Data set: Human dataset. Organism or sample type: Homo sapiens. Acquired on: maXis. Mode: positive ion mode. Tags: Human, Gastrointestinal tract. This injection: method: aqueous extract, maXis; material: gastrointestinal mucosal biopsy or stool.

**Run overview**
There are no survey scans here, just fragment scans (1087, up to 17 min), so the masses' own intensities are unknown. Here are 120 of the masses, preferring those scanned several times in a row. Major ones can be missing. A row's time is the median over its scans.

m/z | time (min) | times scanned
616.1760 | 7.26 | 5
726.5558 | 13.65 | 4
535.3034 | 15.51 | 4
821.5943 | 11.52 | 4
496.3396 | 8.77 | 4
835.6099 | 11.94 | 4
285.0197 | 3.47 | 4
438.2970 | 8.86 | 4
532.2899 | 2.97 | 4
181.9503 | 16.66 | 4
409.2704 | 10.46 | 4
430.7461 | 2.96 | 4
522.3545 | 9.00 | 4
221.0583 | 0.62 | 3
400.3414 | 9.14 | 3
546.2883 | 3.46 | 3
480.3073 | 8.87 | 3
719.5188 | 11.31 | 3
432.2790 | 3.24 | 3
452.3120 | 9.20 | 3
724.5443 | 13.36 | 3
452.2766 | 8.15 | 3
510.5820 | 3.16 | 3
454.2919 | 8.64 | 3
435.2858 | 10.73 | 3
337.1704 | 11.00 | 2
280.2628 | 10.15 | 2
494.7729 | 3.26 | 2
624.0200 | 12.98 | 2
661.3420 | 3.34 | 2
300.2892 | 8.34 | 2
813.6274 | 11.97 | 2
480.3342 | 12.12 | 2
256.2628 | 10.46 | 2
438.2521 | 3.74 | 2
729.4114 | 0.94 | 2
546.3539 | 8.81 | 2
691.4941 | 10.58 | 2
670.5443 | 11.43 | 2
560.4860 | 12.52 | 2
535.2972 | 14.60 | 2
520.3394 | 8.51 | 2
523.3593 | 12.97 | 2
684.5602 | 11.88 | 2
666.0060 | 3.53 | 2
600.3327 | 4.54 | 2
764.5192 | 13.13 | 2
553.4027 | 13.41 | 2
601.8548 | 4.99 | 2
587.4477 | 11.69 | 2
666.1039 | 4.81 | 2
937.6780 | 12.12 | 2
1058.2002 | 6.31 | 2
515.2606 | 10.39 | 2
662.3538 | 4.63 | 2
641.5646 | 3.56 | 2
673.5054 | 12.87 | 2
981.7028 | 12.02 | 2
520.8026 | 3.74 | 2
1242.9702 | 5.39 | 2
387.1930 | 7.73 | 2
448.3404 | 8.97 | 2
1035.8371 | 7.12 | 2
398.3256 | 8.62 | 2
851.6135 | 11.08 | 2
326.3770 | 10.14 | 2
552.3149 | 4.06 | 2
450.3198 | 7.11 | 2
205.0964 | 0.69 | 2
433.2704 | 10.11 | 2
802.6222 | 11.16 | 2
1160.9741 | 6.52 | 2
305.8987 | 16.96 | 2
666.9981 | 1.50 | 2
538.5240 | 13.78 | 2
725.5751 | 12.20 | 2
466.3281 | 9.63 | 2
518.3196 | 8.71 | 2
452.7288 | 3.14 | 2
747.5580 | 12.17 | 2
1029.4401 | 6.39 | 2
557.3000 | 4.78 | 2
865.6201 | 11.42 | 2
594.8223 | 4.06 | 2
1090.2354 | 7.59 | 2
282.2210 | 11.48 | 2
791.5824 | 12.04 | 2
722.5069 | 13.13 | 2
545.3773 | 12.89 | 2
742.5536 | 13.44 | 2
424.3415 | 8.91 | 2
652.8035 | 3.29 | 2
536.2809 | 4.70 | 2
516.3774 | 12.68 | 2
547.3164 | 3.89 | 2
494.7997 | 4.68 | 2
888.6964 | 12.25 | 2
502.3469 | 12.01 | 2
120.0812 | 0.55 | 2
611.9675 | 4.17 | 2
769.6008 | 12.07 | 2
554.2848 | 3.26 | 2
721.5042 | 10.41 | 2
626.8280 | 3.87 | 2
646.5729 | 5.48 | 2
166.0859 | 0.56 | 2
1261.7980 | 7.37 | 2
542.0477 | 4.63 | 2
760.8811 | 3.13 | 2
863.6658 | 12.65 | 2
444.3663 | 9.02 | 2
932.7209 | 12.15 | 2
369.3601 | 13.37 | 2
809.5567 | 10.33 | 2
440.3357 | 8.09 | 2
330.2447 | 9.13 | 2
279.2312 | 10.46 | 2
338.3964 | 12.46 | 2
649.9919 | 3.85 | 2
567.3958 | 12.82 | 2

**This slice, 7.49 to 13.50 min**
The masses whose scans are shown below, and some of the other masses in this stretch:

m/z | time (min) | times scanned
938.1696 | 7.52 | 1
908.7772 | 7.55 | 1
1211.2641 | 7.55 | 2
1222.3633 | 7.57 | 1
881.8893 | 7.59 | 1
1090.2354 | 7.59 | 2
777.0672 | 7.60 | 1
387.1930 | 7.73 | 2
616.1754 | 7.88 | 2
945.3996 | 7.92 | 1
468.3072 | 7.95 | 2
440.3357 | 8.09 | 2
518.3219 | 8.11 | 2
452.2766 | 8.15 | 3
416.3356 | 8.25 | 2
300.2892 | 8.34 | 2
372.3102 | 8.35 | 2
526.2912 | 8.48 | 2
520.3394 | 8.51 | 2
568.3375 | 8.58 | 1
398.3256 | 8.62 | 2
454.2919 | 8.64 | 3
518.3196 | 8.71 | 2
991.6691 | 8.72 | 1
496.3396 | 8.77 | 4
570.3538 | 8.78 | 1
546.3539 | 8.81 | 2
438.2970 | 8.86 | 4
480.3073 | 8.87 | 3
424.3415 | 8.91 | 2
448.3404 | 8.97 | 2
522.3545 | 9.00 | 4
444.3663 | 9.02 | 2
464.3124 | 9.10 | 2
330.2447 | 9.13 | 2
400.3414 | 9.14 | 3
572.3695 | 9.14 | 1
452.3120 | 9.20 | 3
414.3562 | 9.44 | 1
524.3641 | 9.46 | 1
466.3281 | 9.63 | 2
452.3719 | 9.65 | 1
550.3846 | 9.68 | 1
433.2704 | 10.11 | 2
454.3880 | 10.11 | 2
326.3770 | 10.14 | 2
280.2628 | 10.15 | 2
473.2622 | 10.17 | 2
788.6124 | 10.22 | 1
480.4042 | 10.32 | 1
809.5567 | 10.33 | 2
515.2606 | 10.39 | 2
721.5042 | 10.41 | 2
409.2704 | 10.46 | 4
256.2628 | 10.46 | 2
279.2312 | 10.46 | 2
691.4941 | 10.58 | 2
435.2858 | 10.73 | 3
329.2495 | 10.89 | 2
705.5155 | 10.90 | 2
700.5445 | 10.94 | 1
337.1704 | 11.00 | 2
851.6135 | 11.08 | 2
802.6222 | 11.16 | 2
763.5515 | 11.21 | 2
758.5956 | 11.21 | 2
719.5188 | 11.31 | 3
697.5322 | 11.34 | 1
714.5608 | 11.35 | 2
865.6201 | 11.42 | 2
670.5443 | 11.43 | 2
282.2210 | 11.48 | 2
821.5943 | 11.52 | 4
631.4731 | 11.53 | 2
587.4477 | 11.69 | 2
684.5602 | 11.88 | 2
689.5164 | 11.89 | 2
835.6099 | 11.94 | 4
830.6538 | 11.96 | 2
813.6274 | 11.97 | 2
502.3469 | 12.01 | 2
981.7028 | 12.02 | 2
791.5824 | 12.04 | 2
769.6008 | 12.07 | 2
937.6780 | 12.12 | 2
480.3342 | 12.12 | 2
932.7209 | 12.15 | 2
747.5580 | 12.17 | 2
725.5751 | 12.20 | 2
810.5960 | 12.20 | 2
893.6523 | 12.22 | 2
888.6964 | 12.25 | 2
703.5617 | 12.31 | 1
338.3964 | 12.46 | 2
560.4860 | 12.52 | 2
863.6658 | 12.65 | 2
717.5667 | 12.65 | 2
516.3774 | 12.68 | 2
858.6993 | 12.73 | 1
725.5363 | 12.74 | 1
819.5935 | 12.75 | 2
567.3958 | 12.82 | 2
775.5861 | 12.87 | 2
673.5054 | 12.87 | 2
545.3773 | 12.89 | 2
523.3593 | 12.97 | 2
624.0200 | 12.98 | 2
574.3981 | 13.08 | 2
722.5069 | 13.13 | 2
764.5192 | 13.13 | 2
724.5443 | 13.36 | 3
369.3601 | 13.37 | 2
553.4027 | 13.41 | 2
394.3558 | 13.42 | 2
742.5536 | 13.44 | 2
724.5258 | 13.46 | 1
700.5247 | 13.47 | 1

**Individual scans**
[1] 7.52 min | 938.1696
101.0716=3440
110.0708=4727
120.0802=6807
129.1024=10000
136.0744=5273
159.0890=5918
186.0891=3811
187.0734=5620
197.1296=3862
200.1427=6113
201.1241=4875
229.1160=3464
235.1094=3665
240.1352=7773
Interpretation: Low-mass fragments fit 101.0716 C4H9N2O+.

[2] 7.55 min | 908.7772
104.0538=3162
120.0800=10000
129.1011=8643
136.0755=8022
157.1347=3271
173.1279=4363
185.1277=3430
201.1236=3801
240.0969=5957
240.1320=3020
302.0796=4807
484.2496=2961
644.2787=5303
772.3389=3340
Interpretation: Low-mass fragments fit 157.1347 C8H17N2O+.

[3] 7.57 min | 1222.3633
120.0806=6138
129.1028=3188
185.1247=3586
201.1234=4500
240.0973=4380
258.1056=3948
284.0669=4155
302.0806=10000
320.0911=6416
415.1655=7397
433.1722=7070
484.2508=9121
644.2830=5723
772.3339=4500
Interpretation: No confident match or formula.

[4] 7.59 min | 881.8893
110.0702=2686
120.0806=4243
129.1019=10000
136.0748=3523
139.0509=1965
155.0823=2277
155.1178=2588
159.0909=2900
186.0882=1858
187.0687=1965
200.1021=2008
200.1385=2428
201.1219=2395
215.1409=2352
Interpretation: Unassigned.

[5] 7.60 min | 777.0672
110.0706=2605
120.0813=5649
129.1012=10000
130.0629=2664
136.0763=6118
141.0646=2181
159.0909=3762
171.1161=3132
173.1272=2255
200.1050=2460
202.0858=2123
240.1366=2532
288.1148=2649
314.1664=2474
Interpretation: Low-mass fragments fit 136.0763 C8H10NO+. Commonly read as 136.0763 (tyrosine immonium), though other structures fit.

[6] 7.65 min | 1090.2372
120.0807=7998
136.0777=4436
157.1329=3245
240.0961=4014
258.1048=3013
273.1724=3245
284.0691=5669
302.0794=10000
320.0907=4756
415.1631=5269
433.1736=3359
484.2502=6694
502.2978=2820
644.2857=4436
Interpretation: Unknown.

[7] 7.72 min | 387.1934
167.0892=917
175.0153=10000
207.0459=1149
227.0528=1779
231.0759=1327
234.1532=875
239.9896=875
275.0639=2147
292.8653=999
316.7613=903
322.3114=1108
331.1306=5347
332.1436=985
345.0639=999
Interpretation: The ion is C21H27N2O5+. A better scan would help confirm this.

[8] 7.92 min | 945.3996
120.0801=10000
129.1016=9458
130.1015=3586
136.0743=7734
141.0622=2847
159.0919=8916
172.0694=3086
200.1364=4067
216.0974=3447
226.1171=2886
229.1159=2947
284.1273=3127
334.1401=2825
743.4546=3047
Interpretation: No confident match or formula.

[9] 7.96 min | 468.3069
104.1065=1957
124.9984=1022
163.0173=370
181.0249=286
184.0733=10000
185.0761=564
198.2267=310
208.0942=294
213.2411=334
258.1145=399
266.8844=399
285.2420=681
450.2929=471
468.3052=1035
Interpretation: LPC 14:0, C22H46NO7P, [M+H]+; lysophosphatidylcholine by its class-specific fragments.
Annotated peaks: m/z 468.3052 C22H47NO7P+ precursor; m/z 285.2420 C17H33O3+; m/z 184.0733 C5H15NO4P+; m/z 124.9984 C2H6O4P+; m/z 104.1065 C5H14NO+

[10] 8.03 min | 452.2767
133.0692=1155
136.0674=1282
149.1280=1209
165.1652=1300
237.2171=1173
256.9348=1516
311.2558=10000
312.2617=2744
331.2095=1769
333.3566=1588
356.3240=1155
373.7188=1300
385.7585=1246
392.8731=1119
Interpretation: Tentative composition C21H43NO7P+.

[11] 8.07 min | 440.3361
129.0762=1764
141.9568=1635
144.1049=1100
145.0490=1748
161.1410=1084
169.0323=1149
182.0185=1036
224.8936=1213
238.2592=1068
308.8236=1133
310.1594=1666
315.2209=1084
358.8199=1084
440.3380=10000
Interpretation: Tentative composition C25H46NO5+. A better scan would help confirm this.

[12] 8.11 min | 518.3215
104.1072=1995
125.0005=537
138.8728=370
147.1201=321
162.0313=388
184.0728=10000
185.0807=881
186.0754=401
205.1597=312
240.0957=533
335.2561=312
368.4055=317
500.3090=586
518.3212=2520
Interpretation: LPC 18:3, C26H48NO7P, [M+H]+; lysophosphatidylcholine by its class-specific fragments.
Annotated peaks: m/z 518.3212 C26H49NO7P+ precursor; m/z 500.3090 C26H47NO6P+; m/z 185.0807 C9H13O4+; m/z 184.0728 C5H15NO4P+; m/z 125.0005 C2H6O4P+; m/z 104.1072 C5H14NO+

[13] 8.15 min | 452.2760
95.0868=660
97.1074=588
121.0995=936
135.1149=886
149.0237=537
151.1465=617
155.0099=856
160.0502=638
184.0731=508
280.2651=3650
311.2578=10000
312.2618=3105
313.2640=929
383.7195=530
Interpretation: The ion is C21H43NO7P+. Estimated probability 0.97. Class: Glycerophospholipids.
Annotated peaks: m/z 311.2578 C19H35O3+; m/z 280.2651 C18H34NO+; m/z 184.0731 C5H15NO4P+; m/z 155.0099 C3H8O5P+; m/z 149.0237 C8H5O3+; m/z 95.0868 C7H11+

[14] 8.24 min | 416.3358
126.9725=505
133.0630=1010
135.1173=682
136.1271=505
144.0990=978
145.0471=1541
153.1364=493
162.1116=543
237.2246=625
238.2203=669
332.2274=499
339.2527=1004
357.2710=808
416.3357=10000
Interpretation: Low-mass fragments fit 135.1173 C10H15+.

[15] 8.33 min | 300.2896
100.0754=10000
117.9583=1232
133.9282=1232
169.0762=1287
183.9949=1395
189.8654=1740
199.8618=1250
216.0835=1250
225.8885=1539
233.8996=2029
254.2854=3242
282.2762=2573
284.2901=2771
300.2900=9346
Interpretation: The ion is C18H38NO2+. Some main peaks are unassigned, so the spectrum may be mixed.

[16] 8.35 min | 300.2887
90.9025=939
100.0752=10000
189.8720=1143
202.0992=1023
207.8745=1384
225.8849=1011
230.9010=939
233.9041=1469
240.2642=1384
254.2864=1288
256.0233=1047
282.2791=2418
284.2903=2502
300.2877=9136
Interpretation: The ion is C18H38NO2+. Estimated probability 0.99.
Annotated peaks: m/z 300.2877 C18H38NO2+ precursor; m/z 282.2791 C18H36NO+; m/z 100.0752 C5H10NO+

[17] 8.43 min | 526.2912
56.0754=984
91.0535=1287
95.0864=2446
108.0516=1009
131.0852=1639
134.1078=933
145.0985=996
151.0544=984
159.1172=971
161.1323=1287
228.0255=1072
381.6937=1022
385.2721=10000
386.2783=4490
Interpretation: lysophosphatidylethanolamine; LPE 22:6; C27H44NO7P; [M+H]+.
Annotated peaks: m/z 385.2721 C25H37O3+; m/z 228.0255 C5H11NO7P+; m/z 161.1323 C12H17+; m/z 159.1172 C12H15+; m/z 151.0544 C12H7+; m/z 131.0852 C10H11+; m/z 95.0864 C7H11+; m/z 91.0535 C7H7+

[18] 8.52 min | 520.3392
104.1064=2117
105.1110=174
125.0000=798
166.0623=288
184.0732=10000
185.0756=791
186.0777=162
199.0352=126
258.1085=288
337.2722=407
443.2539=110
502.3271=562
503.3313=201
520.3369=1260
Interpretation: [M+H]+ of LPC 18:2, C26H50NO7P (rule-based lipid annotation).
Annotated peaks: m/z 520.3369 C26H51NO7P+ precursor; m/z 502.3271 C26H49NO6P+; m/z 337.2722 C21H37O3+; m/z 184.0732 C5H15NO4P+; m/z 125.0000 C2H6O4P+; m/z 104.1064 C5H14NO+

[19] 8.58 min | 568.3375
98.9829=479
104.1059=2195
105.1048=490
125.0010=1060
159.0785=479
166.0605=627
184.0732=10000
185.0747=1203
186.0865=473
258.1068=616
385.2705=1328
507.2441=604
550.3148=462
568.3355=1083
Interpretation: Level 3: LPC 22:6 | C30H50NO7P | [M+H]+. Double-bond position and branching are not determined.
Annotated peaks: m/z 568.3355 C30H51NO7P+ precursor; m/z 184.0732 C5H15NO4P+; m/z 125.0010 C2H6O4P+; m/z 104.1059 C5H14NO+; m/z 98.9829 H4O4P+

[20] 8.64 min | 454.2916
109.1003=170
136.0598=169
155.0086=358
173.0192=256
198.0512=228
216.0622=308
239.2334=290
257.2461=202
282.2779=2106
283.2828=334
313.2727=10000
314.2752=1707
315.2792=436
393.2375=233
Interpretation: [M+H]+ of LPE 16:0, C21H44NO7P (rule-based lipid annotation).
Annotated peaks: m/z 313.2727 C19H37O3+; m/z 282.2779 C18H36NO+

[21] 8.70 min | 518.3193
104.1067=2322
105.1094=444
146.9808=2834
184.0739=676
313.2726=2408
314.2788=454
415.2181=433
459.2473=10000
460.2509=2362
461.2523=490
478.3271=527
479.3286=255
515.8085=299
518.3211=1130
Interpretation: [M+Na]+ of LPC 16:0, C24H50NO7P. Estimated probability 0.94.
Annotated peaks: m/z 518.3211 C24H50NNaO7P+ precursor; m/z 459.2473 C21H41NaO7P+; m/z 415.2181 C19H37NaO6P+; m/z 313.2726 C19H37O3+; m/z 146.9808 C2H5NaO4P+; m/z 104.1067 C5H14NO+

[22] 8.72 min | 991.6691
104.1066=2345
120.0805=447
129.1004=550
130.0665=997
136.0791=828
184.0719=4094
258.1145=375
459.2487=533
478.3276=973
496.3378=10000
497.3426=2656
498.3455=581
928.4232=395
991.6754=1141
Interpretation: Comes out with scan 21, and together they fit one molecule, C24H50NO7P, as [M+Na]+ there and [2M+H]+ here. The ion is then C48H101N2O14P2+.
Annotated peaks: m/z 991.6754 C48H101N2O14P2+ precursor; m/z 184.0719 C5H15NO4P+; m/z 104.1066 C5H14NO+

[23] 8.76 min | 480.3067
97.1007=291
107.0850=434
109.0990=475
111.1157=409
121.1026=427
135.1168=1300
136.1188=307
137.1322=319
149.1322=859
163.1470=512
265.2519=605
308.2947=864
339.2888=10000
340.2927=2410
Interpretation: Fragments are those of a lysophosphatidylethanolamine. Mass fits LPE 18:1, C23H46NO7P, as [M+H]+.
Annotated peaks: m/z 339.2888 C21H39O3+; m/z 308.2947 C20H38NO+; m/z 265.2519 C18H33O+; m/z 163.1470 C12H19+; m/z 149.1322 C11H17+; m/z 135.1168 C10H15+; m/z 111.1157 C8H15+; m/z 107.0850 C8H11+

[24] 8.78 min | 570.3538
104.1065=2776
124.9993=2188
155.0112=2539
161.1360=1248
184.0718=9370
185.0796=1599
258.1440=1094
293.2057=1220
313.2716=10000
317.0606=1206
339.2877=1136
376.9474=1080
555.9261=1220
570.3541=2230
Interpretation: Fragments are those of a lysophosphatidylcholine. Mass fits LPC 22:5, C30H52NO7P, as [M+H]+.
Annotated peaks: m/z 570.3541 C30H53NO7P+ precursor; m/z 339.2877 C21H39O3+; m/z 313.2716 C19H37O3+; m/z 258.1440 C9H25NO5P+; m/z 185.0796 C9H13O4+; m/z 184.0718 C5H15NO4P+; m/z 124.9993 C2H6O4P+; m/z 104.1065 C5H14NO+

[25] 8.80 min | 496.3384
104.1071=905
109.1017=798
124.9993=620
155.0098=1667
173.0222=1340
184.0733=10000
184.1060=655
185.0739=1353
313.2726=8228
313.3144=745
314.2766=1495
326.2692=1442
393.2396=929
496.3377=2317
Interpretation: Elutes with scan 21, and together they fit one molecule, C24H50NO7P, as [M+Na]+ there and [M+H]+ here. Fragments are those of a lysophosphatidylcholine. Mass fits LPC 16:0, C24H50NO7P, as [M+H]+.
Annotated peaks: m/z 496.3377 C24H51NO7P+ precursor; m/z 393.2396 C19H38O6P+; m/z 326.2692 C19H36NO3+; m/z 313.2726 C19H37O3+; m/z 184.0733 C5H15NO4P+; m/z 155.0098 C3H8O5P+; m/z 124.9993 C2H6O4P+; m/z 109.1017 C8H13+; m/z 104.1071 C5H14NO+

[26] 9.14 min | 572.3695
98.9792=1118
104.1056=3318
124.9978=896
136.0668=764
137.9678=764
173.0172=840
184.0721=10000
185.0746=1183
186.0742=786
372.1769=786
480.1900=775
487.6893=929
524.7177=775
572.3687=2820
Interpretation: Lipid: LPC 22:4 (C30H54NO7P, [M+H]+). The chain is known only by its carbons and double bonds.
Annotated peaks: m/z 572.3687 C30H55NO7P+ precursor; m/z 184.0721 C5H15NO4P+; m/z 104.1056 C5H14NO+

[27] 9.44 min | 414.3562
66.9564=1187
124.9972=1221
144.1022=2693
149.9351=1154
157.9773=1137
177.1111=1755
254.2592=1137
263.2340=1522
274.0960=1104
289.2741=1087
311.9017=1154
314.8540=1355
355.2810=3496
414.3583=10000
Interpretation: Tentative composition C24H48NO4+.

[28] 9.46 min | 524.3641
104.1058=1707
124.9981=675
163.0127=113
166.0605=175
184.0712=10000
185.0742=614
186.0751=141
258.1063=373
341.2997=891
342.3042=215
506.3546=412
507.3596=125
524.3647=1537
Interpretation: The ion is C26H55NO7P+. Estimated probability 1.00.
Annotated peaks: m/z 524.3647 C26H55NO7P+ precursor; m/z 104.1058 C5H14NO+

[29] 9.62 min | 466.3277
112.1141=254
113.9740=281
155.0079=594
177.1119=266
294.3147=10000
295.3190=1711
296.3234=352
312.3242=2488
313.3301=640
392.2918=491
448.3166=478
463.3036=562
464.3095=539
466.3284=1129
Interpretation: Ion C23H49NO6P+, likely [M+H]+ of C23H48NO6P; structure open. Estimated probability 0.95.
Candidates for C23H48NO6P [M+H]+, with the chance of each: 0.09 CCCCCCCCC=CCCCCCCCCNCCOP(=O)(O)OCC(O)CO (in silico); 0.91 none of these
Annotated peaks: m/z 466.3284 C23H49NO6P+ precursor; m/z 448.3166 C23H47NO5P+; m/z 392.2918 C20H43NO4P+; m/z 312.3242 C20H42NO+; m/z 294.3147 C20H40N+

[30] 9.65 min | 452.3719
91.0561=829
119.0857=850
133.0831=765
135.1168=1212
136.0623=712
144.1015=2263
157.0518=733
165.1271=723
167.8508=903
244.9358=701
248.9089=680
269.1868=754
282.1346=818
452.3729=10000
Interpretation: Low-mass fragments fit 135.1168 C10H15+, 119.0857 C9H11+.

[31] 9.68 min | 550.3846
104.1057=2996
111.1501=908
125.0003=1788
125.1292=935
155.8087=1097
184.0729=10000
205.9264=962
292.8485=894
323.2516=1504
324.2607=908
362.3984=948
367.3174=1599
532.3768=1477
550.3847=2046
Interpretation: Lipid: LPC 20:1 (C28H56NO7P, [M+H]+).
Annotated peaks: m/z 550.3847 C28H57NO7P+ precursor; m/z 532.3768 C28H55NO6P+; m/z 367.3174 C23H43O3+; m/z 184.0729 C5H15NO4P+; m/z 125.0003 C2H6O4P+; m/z 104.1057 C5H14NO+

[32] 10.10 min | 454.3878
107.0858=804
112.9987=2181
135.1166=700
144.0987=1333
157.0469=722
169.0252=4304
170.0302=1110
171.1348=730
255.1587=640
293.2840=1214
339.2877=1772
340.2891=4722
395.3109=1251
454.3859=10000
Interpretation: Low-mass fragments fit 135.1166 C10H15+, 107.0858 C8H11+.

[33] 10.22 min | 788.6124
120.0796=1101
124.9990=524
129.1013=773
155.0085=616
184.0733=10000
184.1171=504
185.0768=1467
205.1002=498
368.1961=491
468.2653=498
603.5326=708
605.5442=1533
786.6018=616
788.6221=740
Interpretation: phosphatidylcholine; PC 36:1; C44H86NO8P; [M+H]+.
Annotated peaks: m/z 788.6221 C44H87NO8P+ precursor; m/z 603.5326 C39H71O4+; m/z 368.1961 C19H31NO4P+; m/z 184.0733 C5H15NO4P+; m/z 124.9990 C2H6O4P+

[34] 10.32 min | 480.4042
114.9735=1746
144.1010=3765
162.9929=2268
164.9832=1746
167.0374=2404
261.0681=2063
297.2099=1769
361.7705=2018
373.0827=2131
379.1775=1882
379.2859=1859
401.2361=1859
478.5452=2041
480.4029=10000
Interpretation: Tentative composition C29H54NO4+. Some main peaks are unassigned, so the spectrum may be mixed.

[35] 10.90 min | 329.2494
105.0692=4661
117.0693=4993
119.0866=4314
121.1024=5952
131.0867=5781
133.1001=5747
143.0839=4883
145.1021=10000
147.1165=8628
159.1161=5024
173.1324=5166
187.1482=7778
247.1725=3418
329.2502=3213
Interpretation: The ion is C22H33O2+. Estimated probability 1.00.
Annotated peaks: m/z 329.2502 C22H33O2+ precursor; m/z 187.1482 C14H19+; m/z 173.1324 C13H17+; m/z 159.1161 C12H15+; m/z 147.1165 C11H15+; m/z 145.1021 C11H13+; m/z 133.1001 C10H13+; m/z 131.0867 C10H11+; m/z 119.0866 C9H11+; m/z 117.0693 C9H9+; m/z 105.0692 C8H9+

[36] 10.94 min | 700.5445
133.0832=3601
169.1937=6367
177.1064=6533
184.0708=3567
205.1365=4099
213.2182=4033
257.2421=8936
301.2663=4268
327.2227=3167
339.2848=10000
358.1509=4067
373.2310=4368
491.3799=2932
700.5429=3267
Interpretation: Low-mass fragments fit 169.1937 C12H25+.

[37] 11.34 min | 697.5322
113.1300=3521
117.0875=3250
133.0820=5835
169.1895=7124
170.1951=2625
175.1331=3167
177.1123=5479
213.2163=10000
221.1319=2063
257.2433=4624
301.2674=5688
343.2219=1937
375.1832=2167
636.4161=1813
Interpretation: Unassigned.

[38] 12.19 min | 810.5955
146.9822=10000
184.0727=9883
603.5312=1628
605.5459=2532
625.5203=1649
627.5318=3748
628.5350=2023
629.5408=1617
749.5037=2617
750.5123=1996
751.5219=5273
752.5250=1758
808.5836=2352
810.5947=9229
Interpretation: The ion is C44H86NNaO8P+. Estimated probability 0.95.
Annotated peaks: m/z 810.5947 C44H86NNaO8P+ precursor; m/z 751.5219 C41H77NaO8P+; m/z 146.9822 C2H5NaO4P+

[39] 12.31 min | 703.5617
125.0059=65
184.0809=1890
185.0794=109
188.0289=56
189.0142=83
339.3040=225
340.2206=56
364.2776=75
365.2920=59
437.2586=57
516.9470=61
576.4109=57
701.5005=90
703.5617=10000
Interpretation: Tentative composition C40H80O7P+. This ion alone may not settle the call.

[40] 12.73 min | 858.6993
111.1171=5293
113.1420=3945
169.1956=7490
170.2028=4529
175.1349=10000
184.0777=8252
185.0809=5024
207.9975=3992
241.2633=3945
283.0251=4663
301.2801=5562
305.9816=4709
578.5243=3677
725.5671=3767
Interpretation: Low-mass fragments fit 169.1956 C12H25+, 111.1171 C8H15+.

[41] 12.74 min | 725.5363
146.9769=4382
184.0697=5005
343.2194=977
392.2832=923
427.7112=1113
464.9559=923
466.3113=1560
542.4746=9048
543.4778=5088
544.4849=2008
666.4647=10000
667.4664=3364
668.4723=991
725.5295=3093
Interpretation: Neutral losses: C3H9N to 666.4647.

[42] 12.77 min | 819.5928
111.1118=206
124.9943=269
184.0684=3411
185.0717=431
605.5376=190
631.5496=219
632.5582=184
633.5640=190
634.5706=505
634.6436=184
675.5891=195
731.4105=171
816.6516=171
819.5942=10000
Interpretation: Tentative composition C44H85NO10P+. What was isolated is the M+1 isotope of that ion.

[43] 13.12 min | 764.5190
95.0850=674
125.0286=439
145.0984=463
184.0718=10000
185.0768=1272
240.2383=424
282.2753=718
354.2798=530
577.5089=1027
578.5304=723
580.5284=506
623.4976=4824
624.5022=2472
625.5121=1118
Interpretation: The ion is C43H75NO8P+. Estimated probability 0.96.
Annotated peaks: m/z 580.5284 C36H70NO4+; m/z 354.2798 C24H36NO+; m/z 184.0718 C5H15NO4P+; m/z 95.0850 C7H11+

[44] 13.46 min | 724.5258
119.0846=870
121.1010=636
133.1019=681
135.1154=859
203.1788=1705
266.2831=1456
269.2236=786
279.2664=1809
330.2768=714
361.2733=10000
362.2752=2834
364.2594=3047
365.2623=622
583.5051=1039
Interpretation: [M+H]+ of PE O-36:5, C41H74NO7P. Estimated probability 0.98.
Annotated peaks: m/z 583.5051 C39H67O3+; m/z 364.2594 C18H39NO4P+; m/z 361.2733 C23H37O3+; m/z 330.2768 C22H36NO+; m/z 279.2664 C19H35O+; m/z 266.2831 C18H36N+; m/z 203.1788 C15H23+; m/z 135.1154 C10H15+; m/z 133.1019 C10H13+; m/z 121.1010 C9H13+; m/z 119.0846 C9H11+

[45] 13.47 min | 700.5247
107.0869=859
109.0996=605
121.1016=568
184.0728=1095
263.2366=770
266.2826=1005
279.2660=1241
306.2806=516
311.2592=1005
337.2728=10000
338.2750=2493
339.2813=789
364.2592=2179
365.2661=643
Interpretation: Ion C39H75NO7P+, likely [M+H]+ of C39H74NO7P; structure open. Estimated probability 0.92. Class: Glycerophospholipids.
Annotated peaks: m/z 365.2661 C22H37O4+; m/z 364.2592 C18H39NO4P+; m/z 337.2728 C21H37O3+; m/z 311.2592 C19H35O3+; m/z 306.2806 C20H36NO+; m/z 279.2660 C19H35O+; m/z 266.2826 C18H36N+; m/z 263.2366 C18H31O+; m/z 184.0728 C5H15NO4P+; m/z 121.1016 C9H13+

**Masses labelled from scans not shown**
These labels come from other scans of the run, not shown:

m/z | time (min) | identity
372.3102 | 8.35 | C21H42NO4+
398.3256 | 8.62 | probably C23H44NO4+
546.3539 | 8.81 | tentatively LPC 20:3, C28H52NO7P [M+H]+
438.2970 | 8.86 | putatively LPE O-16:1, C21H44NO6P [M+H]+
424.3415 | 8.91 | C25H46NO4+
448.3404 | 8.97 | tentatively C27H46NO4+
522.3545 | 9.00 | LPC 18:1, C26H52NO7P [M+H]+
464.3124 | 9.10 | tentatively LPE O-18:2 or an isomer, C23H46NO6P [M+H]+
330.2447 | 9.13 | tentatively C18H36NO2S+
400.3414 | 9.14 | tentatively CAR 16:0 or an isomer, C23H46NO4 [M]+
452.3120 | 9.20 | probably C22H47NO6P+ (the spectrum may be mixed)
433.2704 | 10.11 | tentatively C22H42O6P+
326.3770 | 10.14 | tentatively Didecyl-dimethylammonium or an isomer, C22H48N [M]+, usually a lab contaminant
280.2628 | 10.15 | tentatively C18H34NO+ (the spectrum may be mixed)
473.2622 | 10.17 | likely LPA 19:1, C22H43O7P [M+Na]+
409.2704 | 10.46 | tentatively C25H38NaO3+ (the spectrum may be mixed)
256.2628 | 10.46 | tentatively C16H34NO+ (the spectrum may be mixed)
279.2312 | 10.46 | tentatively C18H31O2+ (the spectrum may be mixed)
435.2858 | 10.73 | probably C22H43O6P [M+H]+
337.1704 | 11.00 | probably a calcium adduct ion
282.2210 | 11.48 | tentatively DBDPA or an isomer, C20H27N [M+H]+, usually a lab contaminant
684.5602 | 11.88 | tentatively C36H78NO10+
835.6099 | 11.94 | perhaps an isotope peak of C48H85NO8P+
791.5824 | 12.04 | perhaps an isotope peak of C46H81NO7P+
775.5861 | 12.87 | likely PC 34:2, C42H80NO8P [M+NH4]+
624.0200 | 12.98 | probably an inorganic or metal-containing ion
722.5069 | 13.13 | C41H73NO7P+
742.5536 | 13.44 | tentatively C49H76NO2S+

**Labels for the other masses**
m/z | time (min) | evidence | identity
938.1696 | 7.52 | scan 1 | unknown
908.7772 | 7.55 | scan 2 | unknown
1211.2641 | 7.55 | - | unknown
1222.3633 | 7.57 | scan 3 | unknown
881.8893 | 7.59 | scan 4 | unknown
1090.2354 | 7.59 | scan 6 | unknown
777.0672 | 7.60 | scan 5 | unknown
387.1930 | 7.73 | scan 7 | probably C21H27N2O5+
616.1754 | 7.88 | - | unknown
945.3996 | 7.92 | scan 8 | unknown
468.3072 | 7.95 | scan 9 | LPC 14:0, C22H46NO7P [M+H]+
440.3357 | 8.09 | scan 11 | tentatively C25H46NO5+
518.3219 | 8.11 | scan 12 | LPC 18:3, C26H48NO7P [M+H]+
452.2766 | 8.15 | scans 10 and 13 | tentatively C21H43NO7P+
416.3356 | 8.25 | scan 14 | unknown
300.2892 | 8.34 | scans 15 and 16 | probably C18H38NO2+ (the spectrum may be mixed)
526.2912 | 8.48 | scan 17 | LPE 22:6, C27H44NO7P [M+H]+
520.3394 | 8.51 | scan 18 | LPC 18:2, C26H50NO7P [M+H]+
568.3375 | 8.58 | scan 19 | LPC 22:6, C30H50NO7P [M+H]+
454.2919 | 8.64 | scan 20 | LPE 16:0, C21H44NO7P [M+H]+
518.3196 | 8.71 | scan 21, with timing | probably [M+Na]+ of the molecule that gives 496.3396 (LPC 16:0)
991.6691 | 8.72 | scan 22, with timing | probably [2M+H]+ of the molecule that gives 496.3396 (LPC 16:0)
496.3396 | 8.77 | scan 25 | LPC 16:0, C24H50NO7P [M+H]+
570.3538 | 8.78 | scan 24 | LPC 22:5, C30H52NO7P [M+H]+
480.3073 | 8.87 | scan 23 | LPE 18:1, C23H46NO7P [M+H]+
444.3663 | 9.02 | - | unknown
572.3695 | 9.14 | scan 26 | LPC 22:4, C30H54NO7P [M+H]+
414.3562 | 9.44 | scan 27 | tentatively C24H48NO4+
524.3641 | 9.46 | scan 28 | C26H55NO7P+
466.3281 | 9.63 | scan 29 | probably C23H48NO6P [M+H]+
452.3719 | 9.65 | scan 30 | unknown
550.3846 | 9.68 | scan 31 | LPC 20:1, C28H56NO7P [M+H]+
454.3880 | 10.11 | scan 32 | unknown
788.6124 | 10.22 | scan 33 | PC 36:1, C44H86NO8P [M+H]+
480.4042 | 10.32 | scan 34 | tentatively C29H54NO4+ (the spectrum may be mixed)
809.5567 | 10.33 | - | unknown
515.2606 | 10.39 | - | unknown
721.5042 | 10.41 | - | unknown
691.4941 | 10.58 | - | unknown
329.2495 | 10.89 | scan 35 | C22H33O2+
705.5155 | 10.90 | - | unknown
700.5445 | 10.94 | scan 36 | unknown
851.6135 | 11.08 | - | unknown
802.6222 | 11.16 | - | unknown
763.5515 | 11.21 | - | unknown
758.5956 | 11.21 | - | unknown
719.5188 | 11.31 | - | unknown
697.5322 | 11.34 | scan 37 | unknown
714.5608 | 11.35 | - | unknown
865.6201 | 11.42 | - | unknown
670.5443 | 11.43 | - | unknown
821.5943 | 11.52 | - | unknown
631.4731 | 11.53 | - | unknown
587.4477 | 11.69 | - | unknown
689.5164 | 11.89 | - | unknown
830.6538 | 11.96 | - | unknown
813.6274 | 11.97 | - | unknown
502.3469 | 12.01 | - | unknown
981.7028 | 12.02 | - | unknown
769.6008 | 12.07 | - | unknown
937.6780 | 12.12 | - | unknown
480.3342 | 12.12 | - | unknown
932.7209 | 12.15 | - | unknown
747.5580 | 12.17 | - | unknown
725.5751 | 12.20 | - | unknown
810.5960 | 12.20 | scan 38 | C44H86NNaO8P+
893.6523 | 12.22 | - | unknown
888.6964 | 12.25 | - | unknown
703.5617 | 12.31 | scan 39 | tentatively C40H80O7P+
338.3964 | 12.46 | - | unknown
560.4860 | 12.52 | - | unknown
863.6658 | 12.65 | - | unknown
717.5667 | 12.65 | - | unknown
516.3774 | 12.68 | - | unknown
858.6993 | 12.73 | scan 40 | unknown
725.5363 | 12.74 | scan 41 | unknown
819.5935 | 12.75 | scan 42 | perhaps an isotope peak of C44H85NO10P+
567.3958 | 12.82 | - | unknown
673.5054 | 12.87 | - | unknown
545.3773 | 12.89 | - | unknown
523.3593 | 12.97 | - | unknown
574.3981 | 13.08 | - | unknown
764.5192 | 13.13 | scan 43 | C43H75NO8P+
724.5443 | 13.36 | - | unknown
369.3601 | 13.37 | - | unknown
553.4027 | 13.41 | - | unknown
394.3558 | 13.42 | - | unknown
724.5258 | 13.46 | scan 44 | PE O-36:5, C41H74NO7P [M+H]+
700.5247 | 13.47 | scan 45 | probably C39H74NO7P [M+H]+

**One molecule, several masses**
- At 8.77 min, 3 masses probably come from one molecule, LPC 16:0 (C24H50NO7P): 496.3396 [M+H]+, 518.3196 [M+Na]+ and 991.6691 [2M+H]+.